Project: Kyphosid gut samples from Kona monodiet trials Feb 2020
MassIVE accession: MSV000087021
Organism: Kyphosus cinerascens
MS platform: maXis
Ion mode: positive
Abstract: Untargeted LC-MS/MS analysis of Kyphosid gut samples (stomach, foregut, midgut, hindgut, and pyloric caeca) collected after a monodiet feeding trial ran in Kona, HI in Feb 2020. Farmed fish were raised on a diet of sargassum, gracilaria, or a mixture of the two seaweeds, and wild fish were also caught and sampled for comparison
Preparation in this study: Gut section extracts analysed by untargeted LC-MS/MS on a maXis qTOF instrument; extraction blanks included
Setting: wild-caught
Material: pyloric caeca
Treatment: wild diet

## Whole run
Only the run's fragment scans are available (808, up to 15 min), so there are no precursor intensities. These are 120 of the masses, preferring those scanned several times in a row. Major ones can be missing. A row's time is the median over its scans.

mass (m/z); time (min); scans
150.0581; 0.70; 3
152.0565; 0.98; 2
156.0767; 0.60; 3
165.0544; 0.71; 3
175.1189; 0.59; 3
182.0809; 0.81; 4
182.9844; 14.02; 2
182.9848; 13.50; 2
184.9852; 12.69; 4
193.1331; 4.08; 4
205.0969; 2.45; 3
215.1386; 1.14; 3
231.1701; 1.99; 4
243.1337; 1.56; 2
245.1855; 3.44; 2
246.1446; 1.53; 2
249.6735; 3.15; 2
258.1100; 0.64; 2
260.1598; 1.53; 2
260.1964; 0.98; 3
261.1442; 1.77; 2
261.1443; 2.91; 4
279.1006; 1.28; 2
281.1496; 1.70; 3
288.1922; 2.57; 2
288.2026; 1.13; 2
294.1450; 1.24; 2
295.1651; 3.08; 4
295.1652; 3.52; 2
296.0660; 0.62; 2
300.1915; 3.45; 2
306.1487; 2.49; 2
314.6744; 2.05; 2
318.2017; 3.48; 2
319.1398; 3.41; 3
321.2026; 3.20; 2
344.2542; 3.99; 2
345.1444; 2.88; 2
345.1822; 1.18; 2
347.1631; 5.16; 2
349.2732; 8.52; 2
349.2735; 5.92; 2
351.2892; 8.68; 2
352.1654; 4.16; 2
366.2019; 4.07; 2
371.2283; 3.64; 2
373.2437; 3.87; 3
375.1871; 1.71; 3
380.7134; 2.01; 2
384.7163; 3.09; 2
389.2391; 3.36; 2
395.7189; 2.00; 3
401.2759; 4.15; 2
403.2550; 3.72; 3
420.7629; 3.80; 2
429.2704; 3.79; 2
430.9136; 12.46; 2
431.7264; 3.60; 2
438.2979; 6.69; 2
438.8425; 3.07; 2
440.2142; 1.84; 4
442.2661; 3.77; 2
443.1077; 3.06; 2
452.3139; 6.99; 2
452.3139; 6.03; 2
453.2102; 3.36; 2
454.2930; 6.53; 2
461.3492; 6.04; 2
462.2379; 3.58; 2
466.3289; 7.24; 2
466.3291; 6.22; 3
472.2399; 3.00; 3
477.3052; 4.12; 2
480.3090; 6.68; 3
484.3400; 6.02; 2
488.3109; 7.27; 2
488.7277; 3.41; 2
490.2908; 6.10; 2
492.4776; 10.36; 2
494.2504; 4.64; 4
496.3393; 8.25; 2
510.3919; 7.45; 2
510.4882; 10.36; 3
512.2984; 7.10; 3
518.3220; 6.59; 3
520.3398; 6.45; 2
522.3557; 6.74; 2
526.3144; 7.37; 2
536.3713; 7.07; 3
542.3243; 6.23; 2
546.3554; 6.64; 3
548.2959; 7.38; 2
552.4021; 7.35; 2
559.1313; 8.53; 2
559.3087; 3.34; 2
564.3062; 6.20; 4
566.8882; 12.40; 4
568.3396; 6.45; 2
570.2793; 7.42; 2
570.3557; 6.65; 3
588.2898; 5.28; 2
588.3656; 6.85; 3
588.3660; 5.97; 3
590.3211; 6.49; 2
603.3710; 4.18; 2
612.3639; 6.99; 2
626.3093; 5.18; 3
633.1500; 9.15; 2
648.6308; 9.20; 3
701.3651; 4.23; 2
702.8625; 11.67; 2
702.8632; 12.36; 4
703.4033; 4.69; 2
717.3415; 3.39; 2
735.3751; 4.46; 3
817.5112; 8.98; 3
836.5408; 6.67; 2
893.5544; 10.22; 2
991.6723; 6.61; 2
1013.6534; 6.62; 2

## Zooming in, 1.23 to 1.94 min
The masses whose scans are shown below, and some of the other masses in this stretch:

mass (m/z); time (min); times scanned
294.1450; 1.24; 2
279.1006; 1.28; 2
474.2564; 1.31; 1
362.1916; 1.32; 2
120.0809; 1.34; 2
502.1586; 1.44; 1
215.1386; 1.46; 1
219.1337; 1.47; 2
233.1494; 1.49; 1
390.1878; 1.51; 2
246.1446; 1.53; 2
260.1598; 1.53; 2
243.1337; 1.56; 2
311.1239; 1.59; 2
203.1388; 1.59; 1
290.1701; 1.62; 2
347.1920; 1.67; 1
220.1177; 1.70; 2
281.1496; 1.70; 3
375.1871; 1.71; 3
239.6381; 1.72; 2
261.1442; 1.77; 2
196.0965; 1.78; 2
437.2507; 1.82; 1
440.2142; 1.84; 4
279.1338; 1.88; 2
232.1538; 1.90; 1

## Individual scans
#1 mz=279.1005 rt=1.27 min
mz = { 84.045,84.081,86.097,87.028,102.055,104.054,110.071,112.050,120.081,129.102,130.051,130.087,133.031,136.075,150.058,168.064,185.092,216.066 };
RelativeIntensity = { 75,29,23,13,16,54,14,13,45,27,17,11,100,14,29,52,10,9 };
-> [M+H]+ of C10H18N2O5S, probably gamma-Glutamylmethionine, CSCCC(NC(=O)CCC(N)C(=O)O)C(=O)O. Likely class: Carboxylic acids and derivatives.
Chance of each structure for C10H18N2O5S [M+H]+: gamma-Glutamylmethionine, CSCCC(NC(=O)CCC(N)C(=O)O)C(=O)O, p=75% | not listed, p=25%
Peaks: 185.092: C8H13N2O3+ loss of C2H6O2S | 150.058: C5H12NO2S+ (*NC(CCSC)C(=O)O) | 133.031: C5H9O2S+ (*C(CCSC)C(=O)O) | 130.087: C6H12NO2+ | 102.055: C4H8NO2+ (*CCC(N)C(=O)O) | 86.097: C5H12N+ | 84.081: C5H10N+ | 84.045: C4H6NO+

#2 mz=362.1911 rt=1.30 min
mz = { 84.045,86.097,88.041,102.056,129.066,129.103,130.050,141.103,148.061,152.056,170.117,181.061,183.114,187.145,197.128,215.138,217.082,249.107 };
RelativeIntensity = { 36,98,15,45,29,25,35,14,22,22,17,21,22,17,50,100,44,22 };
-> Tentative composition C15H28N3O7+. A better scan would help confirm this.
Chance of each structure for C15H27N3O7 [M+H]+: Leu-Thr-Glu, CC(C)CC(N)C(=O)NC(C(=O)NC(CCC(=O)O)C(=O)O)C(C)O, p=5% | Ile-Glu-Thr, CCC(C)C(N)C(=O)NC(CCC(=O)O)C(=O)NC(C(=O)O)C(C)O, p=4% | Leu-Glu-Thr, CC(C)CC(N)C(=O)NC(CCC(=O)O)C(=O)NC(C(=O)O)C(C)O, p=4% | Ile-Thr-Glu, CCC(C)C(N)C(=O)NC(C(=O)NC(CCC(=O)O)C(=O)O)C(C)O, p=3% | Thr-Ile-Glu, CCC(C)C(NC(=O)C(N)C(C)O)C(=O)NC(CCC(=O)O)C(=O)O, p=3% | not listed, p=81%
Peaks: 217.082: C8H13N2O5+ | 197.128: C10H17N2O2+ | 183.114: C9H15N2O2+ | 181.061: C8H9N2O3+ | 170.117: C9H16NO2+ | 152.056: C4H10NO5+ | 148.061: C5H10NO4+ | 141.103: C7H13N2O+ | 130.050: C5H8NO3+ | 129.066: C5H9N2O2+ | 102.056: C4H8NO2+ | 86.097: C5H12N+ | 84.045: C4H6NO+

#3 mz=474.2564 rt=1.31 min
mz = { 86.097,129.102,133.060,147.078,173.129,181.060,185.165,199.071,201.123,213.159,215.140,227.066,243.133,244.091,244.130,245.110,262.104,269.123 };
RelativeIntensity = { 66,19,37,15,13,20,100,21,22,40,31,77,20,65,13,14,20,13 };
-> Ion C20H36N5O8+, likely [M+H]+ of C20H35N5O8; structure open.
Peaks: 269.123: C10H21O8+ | 262.104: C9H16N3O6+ | 245.110: C5H17N4O7+ | 244.130: C10H18N3O4+ | 243.133: C9H17N5O3+• | 227.066: C9H11N2O5+ | 215.140: C10H19N2O3+ | 201.123: C9H17N2O3+ | 199.071: C8H11N2O4+ | 185.165: C10H21N2O+ | 181.060: C6H7N5O2+• | 173.129: C8H17N2O2+ | 133.060: C4H9N2O3+ | 86.097: C5H12N+

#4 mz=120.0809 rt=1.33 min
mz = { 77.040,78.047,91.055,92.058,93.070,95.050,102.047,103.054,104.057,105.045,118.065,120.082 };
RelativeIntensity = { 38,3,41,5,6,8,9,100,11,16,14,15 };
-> Ion formula C8H10N+; adduct and structure open. May be an in-source fragment.
Peaks: 103.054: C8H7+ loss of NH3 | 93.070: C7H9+ loss of HCN | 91.055: C7H7+ loss of CH3N

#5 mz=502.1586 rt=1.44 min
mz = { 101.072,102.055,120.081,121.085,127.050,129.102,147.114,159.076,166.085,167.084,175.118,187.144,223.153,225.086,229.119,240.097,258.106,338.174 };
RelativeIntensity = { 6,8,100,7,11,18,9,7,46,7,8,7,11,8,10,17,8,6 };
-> By mass alone: 127.050 C5H7N2O2+, 102.055 C4H8NO2+. No confident formula. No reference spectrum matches.

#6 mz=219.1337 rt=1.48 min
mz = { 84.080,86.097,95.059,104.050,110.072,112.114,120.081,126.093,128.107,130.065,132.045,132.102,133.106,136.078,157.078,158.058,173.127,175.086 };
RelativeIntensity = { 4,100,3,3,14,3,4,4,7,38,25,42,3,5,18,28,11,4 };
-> Tentative composition C9H19N2O4+. This spectrum alone may not be enough to confirm it.
Peaks: 132.102: C6H14NO2+ loss of C3H5NO2 | 130.065: C9H8N+ | 128.107: C7H14NO+ loss of C2H5NO3 | 86.097: C5H12N+

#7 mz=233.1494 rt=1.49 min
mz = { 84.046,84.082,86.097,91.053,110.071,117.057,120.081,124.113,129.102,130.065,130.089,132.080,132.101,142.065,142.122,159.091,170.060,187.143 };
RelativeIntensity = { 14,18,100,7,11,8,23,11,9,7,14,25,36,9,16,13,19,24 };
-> Ion C10H21N2O4+, likely [M+H]+ of C10H20N2O4; structure open.
Chance of each structure for C10H20N2O4 [M+H]+: 2-[(3-amino-2-hydroxybutanoyl)amino]-4-methylpentanoic acid, CC(C)CC(NC(=O)C(O)C(C)N)C(=O)O, p=28% | not listed, p=72%
Peaks: 132.101: C6H14NO2+ | 132.080: C9H10N+ | 130.065: C9H8N+ | 124.113: C8H14N+ | 86.097: C5H12N+ | 84.082: C5H10N+

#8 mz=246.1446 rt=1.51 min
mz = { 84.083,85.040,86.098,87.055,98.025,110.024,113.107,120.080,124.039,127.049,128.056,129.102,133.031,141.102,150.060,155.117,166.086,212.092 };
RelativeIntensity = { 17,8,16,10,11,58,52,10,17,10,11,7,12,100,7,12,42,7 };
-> [M+H]+ of C10H19N3O4; a weak lead is Asn-Leu, CC(C)CC(NC(=O)C(N)CC(N)=O)C(=O)O or something close to it. Likely class: Carboxylic acids and derivatives.
Peaks: 166.086: C9H12NO2+ | 155.117: C8H15N2O+ loss of C2H5NO3 | 141.102: C7H13N2O+ | 124.039: C6H6NO2+ | 113.107: C6H13N2+ | 110.024: C5H4NO2+ | 98.025: C4H4NO2+ | 87.055: C3H7N2O+ | 85.040: C3H5N2O+

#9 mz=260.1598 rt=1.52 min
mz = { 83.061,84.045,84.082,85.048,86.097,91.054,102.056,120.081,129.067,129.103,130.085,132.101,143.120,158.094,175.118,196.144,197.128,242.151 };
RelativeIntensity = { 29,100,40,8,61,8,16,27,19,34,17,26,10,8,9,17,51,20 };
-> Ion C11H22N3O4+, likely [M+H]+ of C11H21N3O4; structure open. Likely class: Carboxylic acids and derivatives.
Peaks: 242.151: C11H20N3O3+ loss of H2O | 197.128: C10H17N2O2+ loss of CH5NO2 | 102.056: C4H8NO2+ | 91.054: C7H7+ | 86.097: C5H12N+ | 84.082: C5H10N+ | 84.045: C4H6NO+ | 83.061: C4H7N2+

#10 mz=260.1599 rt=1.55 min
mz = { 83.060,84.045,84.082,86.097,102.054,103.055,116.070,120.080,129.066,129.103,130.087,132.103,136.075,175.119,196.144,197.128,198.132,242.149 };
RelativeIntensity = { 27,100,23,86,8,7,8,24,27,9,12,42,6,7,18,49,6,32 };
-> [M+H]+ of C11H21N3O4; a weak lead is Gln-Leu, CC(C)CC(NC(=O)C(N)CCC(N)=O)C(=O)O or something close to it.
Peaks: 197.128: C10H17N2O2+ loss of CH5NO2 | 196.144: C10H18N3O+ loss of CH2O2 + H2O | 136.075: C8H10NO+ | 132.103: C6H14NO2+ | 129.066: C5H9N2O2+ | 116.070: C5H10NO2+ | 103.055: C8H7+ | 86.097: C5H12N+ | 84.082: C5H10N+ | 84.045: C4H6NO+ | 83.060: C4H7N2+

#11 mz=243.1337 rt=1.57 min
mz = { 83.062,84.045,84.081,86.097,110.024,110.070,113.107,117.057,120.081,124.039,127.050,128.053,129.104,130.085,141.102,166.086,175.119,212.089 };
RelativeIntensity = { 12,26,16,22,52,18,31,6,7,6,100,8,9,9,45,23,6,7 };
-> Tentative composition C11H19N2O4+.
Peaks: 166.086: C9H12NO2+ loss of C2H7NO2 | 141.102: C7H13N2O+ | 127.050: C5H7N2O2+ | 124.039: C6H6NO2+ | 113.107: C6H13N2+ | 110.024: C5H4NO2+ | 86.097: C5H12N+ | 84.081: C5H10N+ | 84.045: C4H6NO+

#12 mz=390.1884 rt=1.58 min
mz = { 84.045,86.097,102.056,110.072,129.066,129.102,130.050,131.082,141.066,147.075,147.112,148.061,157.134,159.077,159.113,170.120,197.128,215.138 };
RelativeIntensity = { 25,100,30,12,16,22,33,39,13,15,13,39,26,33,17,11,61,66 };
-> [M+H]+ of C16H27N3O8; a weak lead is Glu-Leu-Glu, CC(C)CC(NC(=O)C(N)CCC(=O)O)C(=O)NC(CCC(=O)O)C(=O)O or something close to it. Likely class: Polypeptides.
Peaks: 215.138: C10H19N2O3+ | 197.128: C10H17N2O2+ | 159.113: C7H15N2O2+ | 159.077: C6H11N2O3+ | 157.134: C8H17N2O+ | 148.061: C5H10NO4+ | 147.112: C6H15N2O2+ | 141.066: C6H9N2O2+ | 131.082: C5H11N2O2+ | 130.050: C5H8NO3+ | 129.066: C5H9N2O2+ | 110.072: C5H8N3+ | 102.056: C4H8NO2+ | 86.097: C5H12N+ | 84.045: C4H6NO+

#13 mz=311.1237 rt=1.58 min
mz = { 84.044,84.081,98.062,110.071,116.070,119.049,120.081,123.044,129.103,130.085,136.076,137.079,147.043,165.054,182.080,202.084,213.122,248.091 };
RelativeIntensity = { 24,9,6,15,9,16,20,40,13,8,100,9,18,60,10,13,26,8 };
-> C14H18N2O6, seen as [M+H]+; assigned to Glutamyltyrosine, NC(CCC(=O)NC(Cc1ccc(O)cc1)C(=O)O)C(=O)O. Likely class: Carboxylic acids and derivatives.
Chance of each structure for C14H18N2O6 [M+H]+: Glutamyltyrosine, NC(CCC(=O)NC(Cc1ccc(O)cc1)C(=O)O)C(=O)O, p=93% | not listed, p=7%
Peaks: 165.054: C9H9O3+ (*C(Cc1ccc(O)cc1)C(=O)O) | 147.043: C9H7O2+ | 136.076: C8H10NO+ tyrosine immonium | 123.044: C7H7O2+ | 119.049: C8H7O+ | 116.070: C5H10NO2+ | 84.081: C5H10N+ | 84.044: C4H6NO+

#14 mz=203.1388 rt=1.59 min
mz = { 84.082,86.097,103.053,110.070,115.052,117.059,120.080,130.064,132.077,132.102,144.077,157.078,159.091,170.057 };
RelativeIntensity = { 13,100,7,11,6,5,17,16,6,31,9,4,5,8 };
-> Ion C9H19N2O3+, likely [M+H]+ of C9H18N2O3; structure open. Likely class: Carboxylic acids and derivatives. A better scan would help confirm this.
Chance of each structure for C9H18N2O3 [M+H]+: Ala-Ile, CCC(C)C(NC(=O)C(C)N)C(=O)O, p=22% | Ala-Leu, CC(C)CC(NC(=O)C(C)N)C(=O)O, p=4% | not listed, p=74%
Peaks: 132.102: C6H14NO2+ loss of C3H5NO | 86.097: C5H12N+

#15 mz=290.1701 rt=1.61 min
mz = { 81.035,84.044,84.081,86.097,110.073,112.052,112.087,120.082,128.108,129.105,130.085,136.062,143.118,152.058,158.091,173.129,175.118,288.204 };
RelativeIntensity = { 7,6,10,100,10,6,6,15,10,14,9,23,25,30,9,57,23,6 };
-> Ion formula C12H24N3O5+; adduct and structure open.
Peaks: 173.129: C8H17N2O2+ | 152.058: C7H8N2O2+• | 143.118: C7H15N2O+ | 112.087: C5H10N3+ | 86.097: C5H12N+ | 84.081: C5H10N+ | 84.044: C4H6NO+ | 81.035: C5H5O+

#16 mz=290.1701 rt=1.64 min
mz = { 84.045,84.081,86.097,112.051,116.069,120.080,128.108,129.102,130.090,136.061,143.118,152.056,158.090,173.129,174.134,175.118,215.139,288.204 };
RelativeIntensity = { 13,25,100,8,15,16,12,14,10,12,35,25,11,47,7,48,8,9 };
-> Ion formula C12H24N3O5+; adduct and structure open.
Peaks: 215.139: C10H19N2O3+ loss of C2H5NO2 | 173.129: C8H17N2O2+ | 152.056: C4H10NO5+ | 143.118: C7H15N2O+ | 136.061: C4H10NO4+ | 112.051: C4H6N3O+ | 86.097: C5H12N+ | 84.081: C5H10N+ | 84.045: C4H6NO+

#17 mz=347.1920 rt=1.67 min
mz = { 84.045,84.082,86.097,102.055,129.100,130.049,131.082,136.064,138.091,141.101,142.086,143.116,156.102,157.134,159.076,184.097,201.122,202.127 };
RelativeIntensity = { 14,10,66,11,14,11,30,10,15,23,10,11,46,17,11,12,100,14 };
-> Ion C14H27N4O6+, likely [M+H]+ of C14H26N4O6; structure open. Likely class: Polypeptides.
Peaks: 184.097: C9H14NO3+ | 159.076: C6H11N2O3+ | 157.134: C8H17N2O+ | 156.102: C8H14NO2+ | 142.086: C7H12NO2+ | 138.091: C8H12NO+ | 131.082: C5H11N2O2+ | 130.049: C5H8NO3+ | 102.055: C4H8NO2+ | 86.097: C5H12N+ | 84.082: C5H10N+ | 84.045: C4H6NO+

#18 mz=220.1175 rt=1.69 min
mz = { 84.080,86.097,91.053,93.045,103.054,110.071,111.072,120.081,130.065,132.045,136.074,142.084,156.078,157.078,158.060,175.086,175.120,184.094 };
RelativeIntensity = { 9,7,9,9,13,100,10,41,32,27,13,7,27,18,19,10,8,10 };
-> Ion formula C9H18NO5+; adduct and structure open.

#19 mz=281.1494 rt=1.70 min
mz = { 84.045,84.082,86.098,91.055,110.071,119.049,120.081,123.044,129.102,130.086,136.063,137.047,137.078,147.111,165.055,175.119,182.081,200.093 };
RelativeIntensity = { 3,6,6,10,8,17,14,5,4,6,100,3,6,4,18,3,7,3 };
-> Tentative composition C14H21N2O4+.
Chance of each structure for C14H20N2O4 [M+H]+: 2-(5-aminopentanoylamino)-3-(4-hydroxyphenyl)propanoic acid, NCCCCC(=O)NC(Cc1ccc(O)cc1)C(=O)O, p=27% | Val-Tyr, CC(C)C(N)C(=O)NC(Cc1ccc(O)cc1)C(=O)O, p=6% | not listed, p=67%
Peaks: 182.081: C9H12NO3+ loss of C5H9NO | 165.055: C9H9O3+ | 136.063: C7H8N2O+• | 130.086: C6H12NO2+ | 123.044: C7H7O2+ | 119.049: C8H7O+ | 84.082: C5H10N+

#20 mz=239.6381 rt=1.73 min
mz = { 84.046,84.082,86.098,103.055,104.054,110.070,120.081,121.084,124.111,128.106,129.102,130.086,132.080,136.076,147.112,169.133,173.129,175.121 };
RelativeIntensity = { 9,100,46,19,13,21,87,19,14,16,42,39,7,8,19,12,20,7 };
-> No confident formula. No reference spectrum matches.

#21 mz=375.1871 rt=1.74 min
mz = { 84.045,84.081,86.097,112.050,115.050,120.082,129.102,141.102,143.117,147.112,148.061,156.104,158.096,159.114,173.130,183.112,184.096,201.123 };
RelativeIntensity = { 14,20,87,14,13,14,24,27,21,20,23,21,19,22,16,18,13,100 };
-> Tentative composition C15H27N4O7+.
Chance of each structure for C15H26N4O7 [M+H]+: Asp-Ile-Gln, CCC(C)C(NC(=O)C(N)CC(=O)O)C(=O)NC(CCC(N)=O)C(=O)O, p=10% | Asn-Ile-Glu, CCC(C)C(NC(=O)C(N)CC(N)=O)C(=O)NC(CCC(=O)O)C(=O)O, p=4% | Leu-Asp-Gln, CC(C)CC(N)C(=O)NC(CC(=O)O)C(=O)NC(CCC(N)=O)C(=O)O, p=4% | not listed, p=82%
Peaks: 201.123: C9H17N2O3+ | 184.096: C9H14NO3+ | 159.114: C7H15N2O2+ | 148.061: C5H10NO4+ | 143.117: C7H15N2O+ | 141.102: C7H13N2O+ | 115.050: C4H7N2O2+ | 112.050: C4H6N3O+ | 86.097: C5H12N+ | 84.081: C5H10N+ | 84.045: C4H6NO+

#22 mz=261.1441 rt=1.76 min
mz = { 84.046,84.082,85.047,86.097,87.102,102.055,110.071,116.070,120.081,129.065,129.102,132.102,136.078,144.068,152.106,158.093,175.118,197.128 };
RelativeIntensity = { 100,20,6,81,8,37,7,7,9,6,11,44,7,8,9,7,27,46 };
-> Ion C11H21N2O5+, likely [M+H]+ of C11H20N2O5; structure open. Likely class: Carboxylic acids and derivatives.
Chance of each structure for C11H20N2O5 [M+H]+: Glu-Leu, CC(C)CC(NC(=O)C(N)CCC(=O)O)C(=O)O, p=50% | glutamylisoleucine, CCC(C)C(NC(=O)C(N)CCC(=O)O)C(=O)O, p=4% | not listed, p=46%
Peaks: 197.128: C10H17N2O2+ loss of CH2O2 + H2O | 132.102: C6H14NO2+ | 129.065: C5H9N2O2+ | 116.070: C5H10NO2+ | 102.055: C4H8NO2+ | 86.097: C5H12N+ | 84.082: C5H10N+

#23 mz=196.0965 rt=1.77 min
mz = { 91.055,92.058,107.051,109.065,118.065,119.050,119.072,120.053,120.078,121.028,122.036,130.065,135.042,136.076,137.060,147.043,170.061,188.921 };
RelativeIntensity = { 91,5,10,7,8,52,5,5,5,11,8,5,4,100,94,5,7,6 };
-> Putatively Tyrosine methyl ester (C10H13NO3, [M+H]+): COC(=O)C(N)Cc1ccc(O)cc1. Belongs to Organic acids and derivatives / Carboxylic acids and derivatives.
Peaks: 137.060: C8H9O2+ loss of C2H5NO | 136.076: C8H10NO+ tyrosine immonium | 121.028: C7H5O2+ loss of C3H9NO | 119.050: C8H7O+ loss of C2H7NO2 | 118.065: C8H8N+ loss of C2H6O3 | 109.065: C7H9O+ (*Cc1ccc(O)cc1) | 91.055: C7H7+ benzyl/tropylium

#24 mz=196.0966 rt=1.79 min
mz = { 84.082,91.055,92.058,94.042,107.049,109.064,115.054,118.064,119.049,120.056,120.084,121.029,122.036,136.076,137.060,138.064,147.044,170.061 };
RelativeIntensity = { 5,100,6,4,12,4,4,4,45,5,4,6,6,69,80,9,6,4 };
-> Tyrosine methyl ester, C10H13NO3, [M+H]+, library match (level 2). SMILES COC(=O)C(N)Cc1ccc(O)cc1. Class: Carboxylic acids and derivatives.
Peaks: 147.044: C9H7O2+ | 137.060: C8H9O2+ loss of C2H5NO | 136.076: C8H10NO+ tyrosine immonium | 121.029: C7H5O2+ loss of C3H9NO | 119.049: C8H7O+ loss of C2H7NO2 | 109.064: C7H9O+ (*Cc1ccc(O)cc1) | 107.049: C7H7O+ hydroxybenzyl

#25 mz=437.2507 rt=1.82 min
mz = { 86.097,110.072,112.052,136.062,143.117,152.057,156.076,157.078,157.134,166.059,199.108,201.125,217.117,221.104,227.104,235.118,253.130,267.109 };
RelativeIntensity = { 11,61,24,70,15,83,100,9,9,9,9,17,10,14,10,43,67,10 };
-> By mass alone: 157.134 C8H17N2O+, 156.076 C6H10N3O2+, 110.072 C5H8N3+. Commonly read as 110.072 (histidine immonium), though other structures fit. No confident formula. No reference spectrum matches.

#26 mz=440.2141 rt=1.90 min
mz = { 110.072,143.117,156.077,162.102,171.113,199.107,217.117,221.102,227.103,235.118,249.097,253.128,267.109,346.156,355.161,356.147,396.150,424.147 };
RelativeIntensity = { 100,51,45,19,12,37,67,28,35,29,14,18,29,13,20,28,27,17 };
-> By mass alone: 171.113 C8H15N2O2+, 156.077 C6H10N3O2+. Formula candidates: C19H30N5O7+, score 0.13. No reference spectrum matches.

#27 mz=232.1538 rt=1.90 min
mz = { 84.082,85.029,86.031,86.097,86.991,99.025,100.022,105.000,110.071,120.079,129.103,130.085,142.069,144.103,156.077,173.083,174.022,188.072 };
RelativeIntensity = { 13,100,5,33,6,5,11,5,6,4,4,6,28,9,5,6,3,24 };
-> Fragments are those of a acylcarnitine. Mass fits CAR 4:0, C11H21NO4, as [M+H]+. The spectrum gives chain length, not branching or attachment site.
Peaks: 144.103: C7H14NO2+ loss of C4H8O2 | 86.097: C5H12N+ | 85.029: C4H5O2+

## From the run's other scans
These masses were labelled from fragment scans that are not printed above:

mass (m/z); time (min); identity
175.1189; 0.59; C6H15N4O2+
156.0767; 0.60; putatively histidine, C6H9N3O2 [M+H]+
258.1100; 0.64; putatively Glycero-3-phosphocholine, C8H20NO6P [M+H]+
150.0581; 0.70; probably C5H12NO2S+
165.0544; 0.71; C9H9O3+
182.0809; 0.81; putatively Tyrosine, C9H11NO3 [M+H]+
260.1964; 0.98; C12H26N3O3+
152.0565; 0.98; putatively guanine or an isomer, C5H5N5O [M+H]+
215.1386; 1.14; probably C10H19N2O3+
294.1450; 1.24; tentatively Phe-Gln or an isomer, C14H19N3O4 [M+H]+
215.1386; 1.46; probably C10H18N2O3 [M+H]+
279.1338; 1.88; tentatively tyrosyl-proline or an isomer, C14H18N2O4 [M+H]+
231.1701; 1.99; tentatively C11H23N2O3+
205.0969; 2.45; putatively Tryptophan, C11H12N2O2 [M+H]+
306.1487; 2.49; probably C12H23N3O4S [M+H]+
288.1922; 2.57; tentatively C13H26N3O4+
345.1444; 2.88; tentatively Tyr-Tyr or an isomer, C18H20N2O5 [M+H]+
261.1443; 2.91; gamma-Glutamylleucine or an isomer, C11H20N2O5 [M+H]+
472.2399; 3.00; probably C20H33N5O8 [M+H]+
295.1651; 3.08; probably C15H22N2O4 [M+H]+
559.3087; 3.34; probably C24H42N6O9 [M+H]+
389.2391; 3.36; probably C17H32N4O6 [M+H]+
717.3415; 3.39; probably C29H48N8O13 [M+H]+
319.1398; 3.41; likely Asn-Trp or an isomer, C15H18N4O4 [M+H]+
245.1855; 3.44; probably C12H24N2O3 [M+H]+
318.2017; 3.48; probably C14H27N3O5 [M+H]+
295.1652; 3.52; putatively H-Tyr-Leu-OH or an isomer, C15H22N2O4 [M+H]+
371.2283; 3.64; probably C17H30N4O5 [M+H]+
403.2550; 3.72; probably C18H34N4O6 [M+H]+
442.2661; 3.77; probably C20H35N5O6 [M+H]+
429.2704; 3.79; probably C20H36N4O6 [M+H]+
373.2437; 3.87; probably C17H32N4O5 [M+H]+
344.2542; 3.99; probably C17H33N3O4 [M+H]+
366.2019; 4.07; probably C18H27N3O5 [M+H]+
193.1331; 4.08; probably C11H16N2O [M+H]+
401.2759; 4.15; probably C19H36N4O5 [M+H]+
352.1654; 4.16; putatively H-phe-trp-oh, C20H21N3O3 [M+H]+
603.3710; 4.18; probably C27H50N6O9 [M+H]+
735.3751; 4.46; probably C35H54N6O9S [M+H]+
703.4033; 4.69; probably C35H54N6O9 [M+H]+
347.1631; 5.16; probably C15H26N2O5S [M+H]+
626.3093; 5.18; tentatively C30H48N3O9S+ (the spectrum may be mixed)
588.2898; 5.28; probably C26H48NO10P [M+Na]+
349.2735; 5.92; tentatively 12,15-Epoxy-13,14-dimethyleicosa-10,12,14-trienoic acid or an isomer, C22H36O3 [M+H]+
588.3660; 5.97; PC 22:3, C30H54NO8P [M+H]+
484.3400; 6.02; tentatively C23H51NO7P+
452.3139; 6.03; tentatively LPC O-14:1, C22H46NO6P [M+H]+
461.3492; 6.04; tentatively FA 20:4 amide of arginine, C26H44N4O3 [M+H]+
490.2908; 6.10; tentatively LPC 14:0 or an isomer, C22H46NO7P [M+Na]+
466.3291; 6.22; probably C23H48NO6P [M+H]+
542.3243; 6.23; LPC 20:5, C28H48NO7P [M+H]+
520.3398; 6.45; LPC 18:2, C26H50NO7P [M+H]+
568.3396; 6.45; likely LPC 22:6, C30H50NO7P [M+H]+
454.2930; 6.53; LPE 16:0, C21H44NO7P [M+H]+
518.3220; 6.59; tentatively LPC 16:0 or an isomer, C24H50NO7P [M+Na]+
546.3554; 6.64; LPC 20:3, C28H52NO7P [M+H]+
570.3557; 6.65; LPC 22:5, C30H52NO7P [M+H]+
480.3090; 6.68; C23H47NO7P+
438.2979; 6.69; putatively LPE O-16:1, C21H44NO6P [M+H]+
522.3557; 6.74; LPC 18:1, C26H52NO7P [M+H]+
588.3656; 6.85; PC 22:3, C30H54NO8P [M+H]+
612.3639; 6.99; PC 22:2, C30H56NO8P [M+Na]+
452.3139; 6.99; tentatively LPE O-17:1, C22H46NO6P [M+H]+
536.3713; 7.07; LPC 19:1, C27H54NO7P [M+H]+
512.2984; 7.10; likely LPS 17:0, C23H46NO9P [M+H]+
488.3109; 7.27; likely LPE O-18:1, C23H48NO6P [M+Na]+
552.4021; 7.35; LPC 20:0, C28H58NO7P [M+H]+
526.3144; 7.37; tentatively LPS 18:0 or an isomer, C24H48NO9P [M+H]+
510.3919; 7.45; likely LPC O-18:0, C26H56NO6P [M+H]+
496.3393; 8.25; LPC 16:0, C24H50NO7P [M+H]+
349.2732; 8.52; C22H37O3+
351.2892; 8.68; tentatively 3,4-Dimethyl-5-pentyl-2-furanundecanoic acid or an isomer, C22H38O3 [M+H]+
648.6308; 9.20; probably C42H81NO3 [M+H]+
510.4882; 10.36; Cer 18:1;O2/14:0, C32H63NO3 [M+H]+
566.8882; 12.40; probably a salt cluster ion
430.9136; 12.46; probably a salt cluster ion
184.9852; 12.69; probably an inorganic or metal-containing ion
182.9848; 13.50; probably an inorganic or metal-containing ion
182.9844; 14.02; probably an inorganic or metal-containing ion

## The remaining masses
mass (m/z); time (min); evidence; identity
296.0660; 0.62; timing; probably [M+K]+ of the molecule that gives 258.1100 (putatively Glycero-3-phosphocholine)
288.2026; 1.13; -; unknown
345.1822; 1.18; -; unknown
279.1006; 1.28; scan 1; likely gamma-Glutamylmethionine, C10H18N2O5S [M+H]+
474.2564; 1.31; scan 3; probably C20H35N5O8 [M+H]+
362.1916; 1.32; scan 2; tentatively C15H28N3O7+
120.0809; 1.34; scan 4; C8H10N+
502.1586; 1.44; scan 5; unknown
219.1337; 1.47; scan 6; tentatively C9H19N2O4+
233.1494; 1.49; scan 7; probably C10H20N2O4 [M+H]+
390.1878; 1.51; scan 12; tentatively Glu-Leu-Glu or an isomer, C16H27N3O8 [M+H]+
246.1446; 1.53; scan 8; tentatively Asn-Leu or an isomer, C10H19N3O4 [M+H]+
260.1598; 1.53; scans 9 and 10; tentatively Gln-Leu or an isomer, C11H21N3O4 [M+H]+
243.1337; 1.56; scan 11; tentatively C11H19N2O4+
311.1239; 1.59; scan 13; Glutamyltyrosine, C14H18N2O6 [M+H]+
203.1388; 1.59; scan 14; probably C9H18N2O3 [M+H]+
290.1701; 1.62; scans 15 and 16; C12H24N3O5+
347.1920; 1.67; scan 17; probably C14H26N4O6 [M+H]+
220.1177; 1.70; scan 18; probably C9H18NO5+
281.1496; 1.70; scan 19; tentatively C14H21N2O4+
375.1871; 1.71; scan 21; tentatively C15H27N4O7+
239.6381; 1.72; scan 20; unknown
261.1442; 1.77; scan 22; probably C11H20N2O5 [M+H]+
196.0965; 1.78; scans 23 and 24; putatively Tyrosine methyl ester, C10H13NO3 [M+H]+
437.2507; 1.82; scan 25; unknown
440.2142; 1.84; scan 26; unknown
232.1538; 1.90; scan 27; CAR 4:0, C11H21NO4 [M+H]+
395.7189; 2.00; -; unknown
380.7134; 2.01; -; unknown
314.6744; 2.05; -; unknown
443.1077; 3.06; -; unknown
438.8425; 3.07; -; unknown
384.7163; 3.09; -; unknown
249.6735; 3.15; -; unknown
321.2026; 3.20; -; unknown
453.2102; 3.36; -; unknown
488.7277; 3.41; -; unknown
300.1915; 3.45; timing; probably [M+H-H2O]+ of the molecule that gives 318.2017 (C14H27N3O5)
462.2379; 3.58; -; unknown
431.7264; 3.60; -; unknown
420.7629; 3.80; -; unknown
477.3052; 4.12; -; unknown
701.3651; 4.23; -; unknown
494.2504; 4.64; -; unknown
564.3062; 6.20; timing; probably [M+Na]+ of the molecule that gives 542.3243 (LPC 20:5)
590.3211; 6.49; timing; probably [M+Na]+ of the molecule that gives 568.3396 (likely LPC 22:6)
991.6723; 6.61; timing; probably [2M+H]+ of the molecule that gives 518.3220 (tentatively LPC 16:0 or an isomer)
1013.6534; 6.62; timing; probably [2M+Na]+ of the molecule that gives 518.3220 (tentatively LPC 16:0 or an isomer)
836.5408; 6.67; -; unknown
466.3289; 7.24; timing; probably [M+H]+ of the molecule that gives 488.3109 (likely LPE O-18:1)
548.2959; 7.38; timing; probably [M+Na]+ of the molecule that gives 526.3144 (tentatively LPS 18:0 or an isomer)
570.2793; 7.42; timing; probably [M+2Na-H]+ of the molecule that gives 526.3144 (tentatively LPS 18:0 or an isomer)
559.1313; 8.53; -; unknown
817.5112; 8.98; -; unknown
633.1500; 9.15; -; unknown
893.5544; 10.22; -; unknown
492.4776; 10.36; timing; probably [M+H-H2O]+ of the molecule that gives 510.4882 (Cer 18:1;O2/14:0)
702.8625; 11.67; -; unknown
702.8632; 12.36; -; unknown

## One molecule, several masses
- At 0.64 min, 2 masses probably come from one molecule, putatively Glycero-3-phosphocholine (C8H20NO6P): 258.1100 [M+H]+ and 296.0660 [M+K]+.
- At 3.48 min, 2 masses probably come from one molecule, C14H27N3O5: 318.2017 [M+H]+ and 300.1915 [M+H-H2O]+.
- At 6.23 min, 2 masses probably come from one molecule, LPC 20:5 (C28H48NO7P): 542.3243 [M+H]+ and 564.3062 [M+Na]+.
- At 6.45 min, 2 masses probably come from one molecule, likely LPC 22:6 (C30H50NO7P): 568.3396 [M+H]+ and 590.3211 [M+Na]+.
- At 6.59 min, 3 masses probably come from one molecule, tentatively LPC 16:0 or an isomer (C24H50NO7P): 518.3220 [M+Na]+, 991.6723 [2M+H]+ and 1013.6534 [2M+Na]+.
- At 7.27 min, 2 masses probably come from one molecule, likely LPE O-18:1 (C23H48NO6P): 488.3109 [M+Na]+ and 466.3289 [M+H]+.
- At 7.37 min, 3 masses probably come from one molecule, tentatively LPS 18:0 or an isomer (C24H48NO9P): 526.3144 [M+H]+, 548.2959 [M+Na]+ and 570.2793 [M+2Na-H]+.
- At 10.36 min, 2 masses probably come from one molecule, Cer 18:1;O2/14:0 (C32H63NO3): 510.4882 [M+H]+ and 492.4776 [M+H-H2O]+.